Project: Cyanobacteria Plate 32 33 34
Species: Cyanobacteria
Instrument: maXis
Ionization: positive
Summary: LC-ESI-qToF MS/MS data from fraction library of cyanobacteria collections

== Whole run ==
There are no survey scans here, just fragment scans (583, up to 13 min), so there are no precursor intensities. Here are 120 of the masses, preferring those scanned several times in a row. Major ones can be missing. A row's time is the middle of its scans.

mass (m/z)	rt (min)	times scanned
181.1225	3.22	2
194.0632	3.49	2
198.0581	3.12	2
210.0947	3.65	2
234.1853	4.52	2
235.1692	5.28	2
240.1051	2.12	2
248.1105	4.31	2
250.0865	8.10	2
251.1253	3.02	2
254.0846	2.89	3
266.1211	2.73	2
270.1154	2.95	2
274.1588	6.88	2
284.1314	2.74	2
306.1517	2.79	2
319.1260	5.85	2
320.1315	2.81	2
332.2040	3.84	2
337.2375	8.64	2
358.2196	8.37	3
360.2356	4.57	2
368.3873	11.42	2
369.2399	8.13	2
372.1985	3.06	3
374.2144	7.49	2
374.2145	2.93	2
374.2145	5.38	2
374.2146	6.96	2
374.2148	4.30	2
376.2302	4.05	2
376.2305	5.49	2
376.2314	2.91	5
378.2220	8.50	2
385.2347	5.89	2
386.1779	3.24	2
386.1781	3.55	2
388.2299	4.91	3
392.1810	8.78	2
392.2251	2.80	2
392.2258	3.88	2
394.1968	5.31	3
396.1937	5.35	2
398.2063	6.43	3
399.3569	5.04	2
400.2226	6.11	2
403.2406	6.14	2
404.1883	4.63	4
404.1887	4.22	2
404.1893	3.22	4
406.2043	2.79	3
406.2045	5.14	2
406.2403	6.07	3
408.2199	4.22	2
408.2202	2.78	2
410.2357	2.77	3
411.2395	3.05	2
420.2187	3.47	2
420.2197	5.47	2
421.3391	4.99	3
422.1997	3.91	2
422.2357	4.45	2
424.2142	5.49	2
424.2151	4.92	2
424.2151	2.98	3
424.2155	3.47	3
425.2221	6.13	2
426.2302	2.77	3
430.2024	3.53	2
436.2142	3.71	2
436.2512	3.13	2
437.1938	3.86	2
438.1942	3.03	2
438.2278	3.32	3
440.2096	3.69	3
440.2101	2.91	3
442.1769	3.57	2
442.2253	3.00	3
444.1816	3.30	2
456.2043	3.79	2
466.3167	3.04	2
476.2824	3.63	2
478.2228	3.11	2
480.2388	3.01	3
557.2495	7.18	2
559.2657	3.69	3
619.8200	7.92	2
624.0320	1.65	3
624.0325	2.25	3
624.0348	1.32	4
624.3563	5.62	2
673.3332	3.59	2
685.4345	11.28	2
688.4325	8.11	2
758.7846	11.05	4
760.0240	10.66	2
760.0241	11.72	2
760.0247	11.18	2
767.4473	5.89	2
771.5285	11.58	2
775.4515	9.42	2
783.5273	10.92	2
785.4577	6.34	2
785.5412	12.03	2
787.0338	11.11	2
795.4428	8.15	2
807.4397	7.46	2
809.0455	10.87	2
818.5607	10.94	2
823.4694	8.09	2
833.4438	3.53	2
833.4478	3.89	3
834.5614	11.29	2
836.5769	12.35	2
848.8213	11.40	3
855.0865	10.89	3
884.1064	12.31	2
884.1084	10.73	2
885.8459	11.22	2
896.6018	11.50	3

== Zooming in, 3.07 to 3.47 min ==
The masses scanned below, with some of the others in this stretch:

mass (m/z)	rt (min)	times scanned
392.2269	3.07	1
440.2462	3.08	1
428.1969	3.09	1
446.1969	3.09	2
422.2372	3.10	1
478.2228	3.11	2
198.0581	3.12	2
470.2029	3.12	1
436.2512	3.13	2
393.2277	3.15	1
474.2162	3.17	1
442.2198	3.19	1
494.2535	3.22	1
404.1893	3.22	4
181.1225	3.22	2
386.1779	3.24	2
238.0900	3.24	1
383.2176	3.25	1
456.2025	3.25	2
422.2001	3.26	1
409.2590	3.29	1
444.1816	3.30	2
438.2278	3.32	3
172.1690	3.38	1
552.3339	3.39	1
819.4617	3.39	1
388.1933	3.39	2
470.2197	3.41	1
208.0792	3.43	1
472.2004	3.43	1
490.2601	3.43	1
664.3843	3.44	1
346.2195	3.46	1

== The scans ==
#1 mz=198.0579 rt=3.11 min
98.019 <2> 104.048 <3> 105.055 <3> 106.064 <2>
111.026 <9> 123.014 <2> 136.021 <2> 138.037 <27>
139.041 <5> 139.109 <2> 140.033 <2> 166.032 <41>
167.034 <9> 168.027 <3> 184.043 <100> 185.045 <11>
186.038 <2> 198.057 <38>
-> Tentative composition C9H12NO2S+.
Assigned peaks: m/z 198.057 precursor | m/z 184.043 C8H10NO2S+ (CH2 lost) | m/z 166.032 C8H8NOS+ (CH4O lost) | m/z 138.037 C7H8NS+ (C2H4O2 lost) | m/z 111.026 C6H7S+ (C3H5NO2 lost)

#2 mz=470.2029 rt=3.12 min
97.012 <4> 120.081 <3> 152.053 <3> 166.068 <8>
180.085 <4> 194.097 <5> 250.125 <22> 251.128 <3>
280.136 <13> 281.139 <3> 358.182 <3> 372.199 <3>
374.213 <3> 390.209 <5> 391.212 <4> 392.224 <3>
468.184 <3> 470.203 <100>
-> Small ions: 120.081 C8H10N+. Tentative formulas, best first: C26H32NO5S+ 0.13. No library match.

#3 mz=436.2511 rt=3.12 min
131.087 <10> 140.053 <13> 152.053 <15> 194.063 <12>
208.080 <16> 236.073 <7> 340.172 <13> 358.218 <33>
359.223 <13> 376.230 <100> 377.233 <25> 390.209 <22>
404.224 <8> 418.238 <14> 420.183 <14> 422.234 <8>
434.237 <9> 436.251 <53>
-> Neutral losses: H2O to 418.238, C2H6O to 390.209, C2H4O2 to 376.230. Tentative formulas, best first: C24H38NO4S+ 0.81. Assuming C24H38NO4S+: peaks explained: 422.234 C23H36NO4S+, 418.238 C24H36NO3S+, 404.224 C23H34NO3S+, 390.209 C22H32NO3S+, 376.230 C22H34NO2S+, 340.172 C21H26NOS+, 236.073 C12H14NO2S+, 208.080 C11H14NOS+, 194.063 C10H12NOS+, 140.053 C7H10NS+. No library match.

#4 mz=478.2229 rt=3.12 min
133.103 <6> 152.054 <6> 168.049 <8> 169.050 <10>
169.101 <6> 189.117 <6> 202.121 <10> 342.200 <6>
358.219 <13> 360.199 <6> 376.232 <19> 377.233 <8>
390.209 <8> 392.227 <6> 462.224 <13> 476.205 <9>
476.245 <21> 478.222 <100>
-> Small ions: 169.101 C13H13+. Formula: undetermined. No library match.

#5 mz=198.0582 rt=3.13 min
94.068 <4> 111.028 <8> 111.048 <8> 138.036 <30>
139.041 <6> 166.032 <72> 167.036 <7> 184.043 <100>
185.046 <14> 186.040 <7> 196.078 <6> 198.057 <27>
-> Ion C9H12NO2S+, likely [M+H]+ of C9H11NO2S; structure open.
Assigned peaks: m/z 198.057 precursor | m/z 184.043 C8H10NO2S+ (CH2 lost) | m/z 166.032 C8H8NOS+ (CH4O lost) | m/z 138.036 C7H8NS+ (C2H4O2 lost)

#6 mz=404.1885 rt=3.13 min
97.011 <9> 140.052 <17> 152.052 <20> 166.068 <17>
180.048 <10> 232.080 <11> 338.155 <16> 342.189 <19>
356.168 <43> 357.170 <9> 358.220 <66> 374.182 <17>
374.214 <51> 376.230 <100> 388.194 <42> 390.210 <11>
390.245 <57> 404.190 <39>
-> Tentative composition C22H30NO4S+. A better scan would help confirm this. Some main peaks are unassigned, so the spectrum may be mixed.

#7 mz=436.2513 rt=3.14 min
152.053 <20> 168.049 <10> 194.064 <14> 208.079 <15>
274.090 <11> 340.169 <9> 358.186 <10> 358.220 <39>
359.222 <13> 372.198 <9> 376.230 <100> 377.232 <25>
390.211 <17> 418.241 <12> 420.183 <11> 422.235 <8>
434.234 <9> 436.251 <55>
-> Neutral losses: H2O to 418.241, C2H4O2 to 376.230. Formula: undetermined. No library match.

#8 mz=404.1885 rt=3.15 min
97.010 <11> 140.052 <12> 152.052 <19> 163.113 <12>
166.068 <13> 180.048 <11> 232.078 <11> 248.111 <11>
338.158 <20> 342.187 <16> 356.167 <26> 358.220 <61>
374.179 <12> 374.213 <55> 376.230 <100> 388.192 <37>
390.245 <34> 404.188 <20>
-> Tentative composition C22H30NO4S+. A better scan would help confirm this. Some main peaks are unassigned, so the spectrum may be mixed.

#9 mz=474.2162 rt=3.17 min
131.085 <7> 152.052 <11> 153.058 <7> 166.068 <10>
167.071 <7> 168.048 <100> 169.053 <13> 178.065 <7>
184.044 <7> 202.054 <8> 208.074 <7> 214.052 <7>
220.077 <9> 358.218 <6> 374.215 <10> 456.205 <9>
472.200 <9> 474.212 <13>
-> Tentative formulas, best first: C22H36NO8S+ 0.64. Assuming C22H36NO8S+: fragments: 456.205 C22H34NO7S+, 374.215 C18H32NO7+, 220.077 C12H14NOS+, 202.054 C8H12NO3S+, 184.044 C8H10NO2S+, 178.065 C13H8N+, 168.048 C8H10NOS+, 167.071 C9H11O3+, 153.058 C5H13O3S+, 131.085 C10H11+. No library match.

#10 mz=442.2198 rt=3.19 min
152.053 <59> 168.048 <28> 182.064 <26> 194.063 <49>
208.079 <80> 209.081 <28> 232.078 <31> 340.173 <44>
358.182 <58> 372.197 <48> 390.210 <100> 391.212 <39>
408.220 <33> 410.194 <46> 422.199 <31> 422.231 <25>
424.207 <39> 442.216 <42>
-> Neutral losses: H2O to 424.207, CH4O to 410.194. Formula: undetermined. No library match.

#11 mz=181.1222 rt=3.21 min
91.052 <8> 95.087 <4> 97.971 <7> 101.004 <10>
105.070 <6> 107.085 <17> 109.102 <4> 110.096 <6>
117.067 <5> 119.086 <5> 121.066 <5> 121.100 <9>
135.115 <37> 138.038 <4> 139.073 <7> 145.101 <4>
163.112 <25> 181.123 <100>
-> The ion is C11H17O2+. A better scan would help confirm this.

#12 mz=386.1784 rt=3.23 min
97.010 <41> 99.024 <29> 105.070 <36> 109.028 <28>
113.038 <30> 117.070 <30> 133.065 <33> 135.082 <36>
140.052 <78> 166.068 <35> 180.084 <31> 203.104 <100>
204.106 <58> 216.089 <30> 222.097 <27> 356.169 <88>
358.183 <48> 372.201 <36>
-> Tentative composition C22H28NO3S+. This ion alone may not settle the call.
Assigned peaks: m/z 358.183 C21H28NO2S+ (CO lost) | m/z 356.169 C21H26NO2S+ (CH2O lost) | m/z 204.106 C9H18NO2S+ | m/z 180.084 C10H14NS+ | m/z 140.052 C7H10NS+ | m/z 133.065 C9H9O+ | m/z 117.070 C9H9+ | m/z 113.038 C9H5+ | m/z 109.028 C6H5O2+ | m/z 105.070 C8H9+ | m/z 97.010 C5H5S+

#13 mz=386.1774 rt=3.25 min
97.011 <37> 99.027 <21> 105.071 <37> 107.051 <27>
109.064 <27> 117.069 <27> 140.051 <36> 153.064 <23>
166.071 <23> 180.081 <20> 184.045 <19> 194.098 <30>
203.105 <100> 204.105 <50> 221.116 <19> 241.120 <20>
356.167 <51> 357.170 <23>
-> Tentative composition C22H28NO3S+. This ion alone may not settle the call.

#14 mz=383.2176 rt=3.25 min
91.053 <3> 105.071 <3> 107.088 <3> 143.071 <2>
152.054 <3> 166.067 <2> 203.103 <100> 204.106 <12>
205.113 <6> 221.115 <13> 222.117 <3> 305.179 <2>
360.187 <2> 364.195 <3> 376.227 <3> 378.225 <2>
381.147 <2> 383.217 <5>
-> [2M+Na]+ of C11H16O2, probably Dihydroactinidiolide, CC1(C)CCCC2(C)OC(=O)C=C12. This ion alone may not settle the call.
Assigned peaks: m/z 383.217 precursor | m/z 221.115 C11H18NaO3+ | m/z 203.103 C11H16NaO2+

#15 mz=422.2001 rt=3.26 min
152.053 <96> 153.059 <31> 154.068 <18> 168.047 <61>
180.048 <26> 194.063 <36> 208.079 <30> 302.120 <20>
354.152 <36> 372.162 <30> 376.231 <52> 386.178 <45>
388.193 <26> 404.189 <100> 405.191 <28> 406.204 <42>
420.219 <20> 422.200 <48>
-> Tentative composition C22H32NO5S+. This ion alone may not settle the call.
Assigned peaks: m/z 422.200 precursor | m/z 404.189 C22H30NO4S+ (H2O lost) | m/z 386.178 C22H28NO3S+ (2 H2O lost) | m/z 372.162 C21H26NO3S+ | m/z 354.152 C21H24NO2S+ | m/z 302.120 C17H20NO2S+ | m/z 208.079 C11H14NOS+ | m/z 194.063 C10H12NOS+ | m/z 180.048 C9H10NOS+ | m/z 168.047 C8H10NOS+ | m/z 154.068 C8H12NS+

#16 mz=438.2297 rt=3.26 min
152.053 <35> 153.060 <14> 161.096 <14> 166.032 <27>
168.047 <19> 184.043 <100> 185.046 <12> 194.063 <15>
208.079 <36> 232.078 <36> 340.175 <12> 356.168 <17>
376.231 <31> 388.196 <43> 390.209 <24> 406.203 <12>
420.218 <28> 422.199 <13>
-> Neutral losses: H2O to 420.218, CH4O to 406.203. Tentative formulas, best first: C23H36NO5S+ 0.62. If right, neutral C23H35NO5S, [M+H]+. Assuming C23H36NO5S+: fragments: 422.199 C22H32NO5S+, 420.218 C23H34NO4S+, 406.203 C22H32NO4S+, 390.209 C22H32NO3S+, 388.196 C22H30NO3S+, 376.231 C22H34NO2S+, 356.168 C21H26NO2S+, 340.175 C21H26NOS+, 232.078 C13H14NOS+, 208.079 C11H14NOS+, 194.063 C10H12NOS+, 184.043 C8H10NO2S+, 168.047 C8H10NOS+, 166.032 C8H8NOS+, 161.096 C11H13O+. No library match.

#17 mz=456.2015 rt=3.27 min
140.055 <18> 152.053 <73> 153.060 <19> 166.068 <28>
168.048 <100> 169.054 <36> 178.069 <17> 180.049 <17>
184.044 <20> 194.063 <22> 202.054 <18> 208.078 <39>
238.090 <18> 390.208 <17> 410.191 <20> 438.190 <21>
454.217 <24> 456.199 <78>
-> Neutral losses: H2O to 438.190. Formula: undetermined. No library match.

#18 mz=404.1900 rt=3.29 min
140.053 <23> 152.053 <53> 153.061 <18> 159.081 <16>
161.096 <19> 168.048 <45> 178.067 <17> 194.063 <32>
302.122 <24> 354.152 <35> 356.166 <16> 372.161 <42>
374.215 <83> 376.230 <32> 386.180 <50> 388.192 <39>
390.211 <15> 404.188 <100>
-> Tentative composition C22H30NO4S+.
Assigned peaks: m/z 404.188 precursor | m/z 386.180 C22H28NO3S+ (H2O lost) | m/z 372.161 C21H26NO3S+ (CH4O lost) | m/z 356.166 C21H26NO2S+ (CH4O2 lost) | m/z 354.152 C21H24NO2S+ | m/z 302.122 C17H20NO2S+ | m/z 194.063 C10H12NOS+ | m/z 168.048 C8H10NOS+ | m/z 161.096 C11H13O+ | m/z 159.081 C11H11O+ | m/z 153.061 C8H11NS+• | m/z 140.053 C7H10NS+

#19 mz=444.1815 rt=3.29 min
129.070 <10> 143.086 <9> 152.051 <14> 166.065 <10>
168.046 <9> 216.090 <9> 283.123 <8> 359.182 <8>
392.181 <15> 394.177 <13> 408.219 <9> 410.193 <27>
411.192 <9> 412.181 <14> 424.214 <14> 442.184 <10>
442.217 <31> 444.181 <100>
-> Neutral losses: H2S to 410.193. Small ions: 143.086 C11H11+, 129.070 C10H9+. Formula: undetermined. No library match.

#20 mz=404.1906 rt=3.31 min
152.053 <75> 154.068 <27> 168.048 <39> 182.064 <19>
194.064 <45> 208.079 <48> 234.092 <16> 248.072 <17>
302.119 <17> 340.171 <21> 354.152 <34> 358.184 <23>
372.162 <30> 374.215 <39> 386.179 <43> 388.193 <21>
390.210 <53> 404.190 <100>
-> Tentative composition C22H30NO4S+.
Assigned peaks: m/z 404.190 precursor | m/z 386.179 C22H28NO3S+ (H2O lost) | m/z 372.162 C21H26NO3S+ (CH4O lost) | m/z 358.184 C21H28NO2S+ (CH2O2 lost) | m/z 354.152 C21H24NO2S+ | m/z 340.171 C21H26NOS+ (CH2O2 + H2O lost) | m/z 302.119 C17H20NO2S+ | m/z 248.072 C13H14NO2S+ | m/z 208.079 C11H14NOS+ | m/z 194.064 C10H12NOS+ | m/z 182.064 C9H12NOS+ | m/z 168.048 C8H10NOS+ | m/z 154.068 C8H12NS+

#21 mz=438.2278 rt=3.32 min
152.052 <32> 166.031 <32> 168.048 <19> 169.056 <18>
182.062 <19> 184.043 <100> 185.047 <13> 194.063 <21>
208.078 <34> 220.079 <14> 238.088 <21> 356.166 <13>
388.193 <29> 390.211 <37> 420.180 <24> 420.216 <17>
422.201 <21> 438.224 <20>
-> Neutral losses: H2O to 420.216. Formula: undetermined. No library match.

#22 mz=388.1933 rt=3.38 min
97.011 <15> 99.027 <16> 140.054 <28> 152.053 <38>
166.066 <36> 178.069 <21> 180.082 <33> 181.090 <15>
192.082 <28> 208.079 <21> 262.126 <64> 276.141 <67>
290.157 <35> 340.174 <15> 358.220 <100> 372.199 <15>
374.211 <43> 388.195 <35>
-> Formula: undetermined. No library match.

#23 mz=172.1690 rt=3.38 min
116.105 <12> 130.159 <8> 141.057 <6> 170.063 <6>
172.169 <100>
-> Ion C10H22NO+, likely [M+H]+ of C10H21NO; structure open.

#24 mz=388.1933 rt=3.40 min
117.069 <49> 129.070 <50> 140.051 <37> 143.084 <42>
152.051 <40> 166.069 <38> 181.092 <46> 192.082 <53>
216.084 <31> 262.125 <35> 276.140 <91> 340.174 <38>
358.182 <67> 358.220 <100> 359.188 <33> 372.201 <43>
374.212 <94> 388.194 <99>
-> Neutral losses: CH2O to 358.182. Small ions: 129.070 C10H9+. Formula: undetermined. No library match.

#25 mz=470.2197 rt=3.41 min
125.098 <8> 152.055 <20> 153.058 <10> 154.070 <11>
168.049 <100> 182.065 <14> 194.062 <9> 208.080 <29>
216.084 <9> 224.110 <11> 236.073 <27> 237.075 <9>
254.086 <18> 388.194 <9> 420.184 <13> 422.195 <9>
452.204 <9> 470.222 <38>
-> Tentative formulas, best first: C23H36NO7S+ 0.12. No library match.

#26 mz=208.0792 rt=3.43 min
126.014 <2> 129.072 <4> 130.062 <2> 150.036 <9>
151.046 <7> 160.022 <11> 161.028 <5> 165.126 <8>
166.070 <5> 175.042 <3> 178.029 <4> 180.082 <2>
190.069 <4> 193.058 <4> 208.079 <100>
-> Ion C11H14NOS+, likely [M+H]+ of C11H13NOS; structure open.

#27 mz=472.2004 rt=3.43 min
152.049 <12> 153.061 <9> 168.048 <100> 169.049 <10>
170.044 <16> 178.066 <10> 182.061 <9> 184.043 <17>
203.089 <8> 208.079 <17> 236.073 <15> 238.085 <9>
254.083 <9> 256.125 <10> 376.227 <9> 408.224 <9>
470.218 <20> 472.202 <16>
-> Tentative formulas, best first: C22H34NO8S+ 0.11. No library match.

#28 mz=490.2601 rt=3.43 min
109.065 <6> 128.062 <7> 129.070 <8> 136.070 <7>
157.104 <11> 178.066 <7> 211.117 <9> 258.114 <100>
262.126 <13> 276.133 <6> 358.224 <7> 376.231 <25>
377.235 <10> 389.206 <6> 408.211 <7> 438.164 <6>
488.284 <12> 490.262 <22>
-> Small ions: 129.070 C10H9+, 109.065 C7H9O+. Formula: undetermined. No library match.

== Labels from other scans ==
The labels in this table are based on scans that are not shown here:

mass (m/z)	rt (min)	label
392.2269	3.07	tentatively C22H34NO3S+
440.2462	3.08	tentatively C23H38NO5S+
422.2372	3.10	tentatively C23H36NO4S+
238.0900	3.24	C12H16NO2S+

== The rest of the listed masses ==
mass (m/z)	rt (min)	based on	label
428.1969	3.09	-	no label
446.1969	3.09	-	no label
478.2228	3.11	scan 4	no label
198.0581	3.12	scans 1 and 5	probably C9H11NO2S [M+H]+
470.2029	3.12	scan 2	no label
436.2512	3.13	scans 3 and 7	no label
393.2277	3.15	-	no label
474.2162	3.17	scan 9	no label
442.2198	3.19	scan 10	no label
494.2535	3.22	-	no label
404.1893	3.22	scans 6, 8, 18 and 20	tentatively C22H30NO4S+ (the spectrum may be mixed)
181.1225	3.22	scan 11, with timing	probably [M+H]+ of the molecule that gives 383.2176 (likely Dihydroactinidiolide)
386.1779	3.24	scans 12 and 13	tentatively C22H28NO3S+
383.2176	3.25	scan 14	likely Dihydroactinidiolide, C11H16O2 [2M+Na]+
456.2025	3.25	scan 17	no label
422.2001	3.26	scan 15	tentatively C22H32NO5S+
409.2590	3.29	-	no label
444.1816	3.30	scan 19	no label
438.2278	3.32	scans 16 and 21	no label
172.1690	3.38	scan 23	probably C10H21NO [M+H]+
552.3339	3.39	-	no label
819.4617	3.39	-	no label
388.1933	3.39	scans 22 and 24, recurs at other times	no label (perhaps background, or a peak's tail)
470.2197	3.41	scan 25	no label
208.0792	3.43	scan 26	probably C11H13NOS [M+H]+
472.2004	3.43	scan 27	no label
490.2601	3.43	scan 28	no label
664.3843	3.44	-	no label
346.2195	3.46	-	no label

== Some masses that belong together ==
- At 3.25 min, 2 masses probably come from one molecule, likely Dihydroactinidiolide (C11H16O2): 383.2176 [2M+Na]+ and 181.1225 [M+H]+.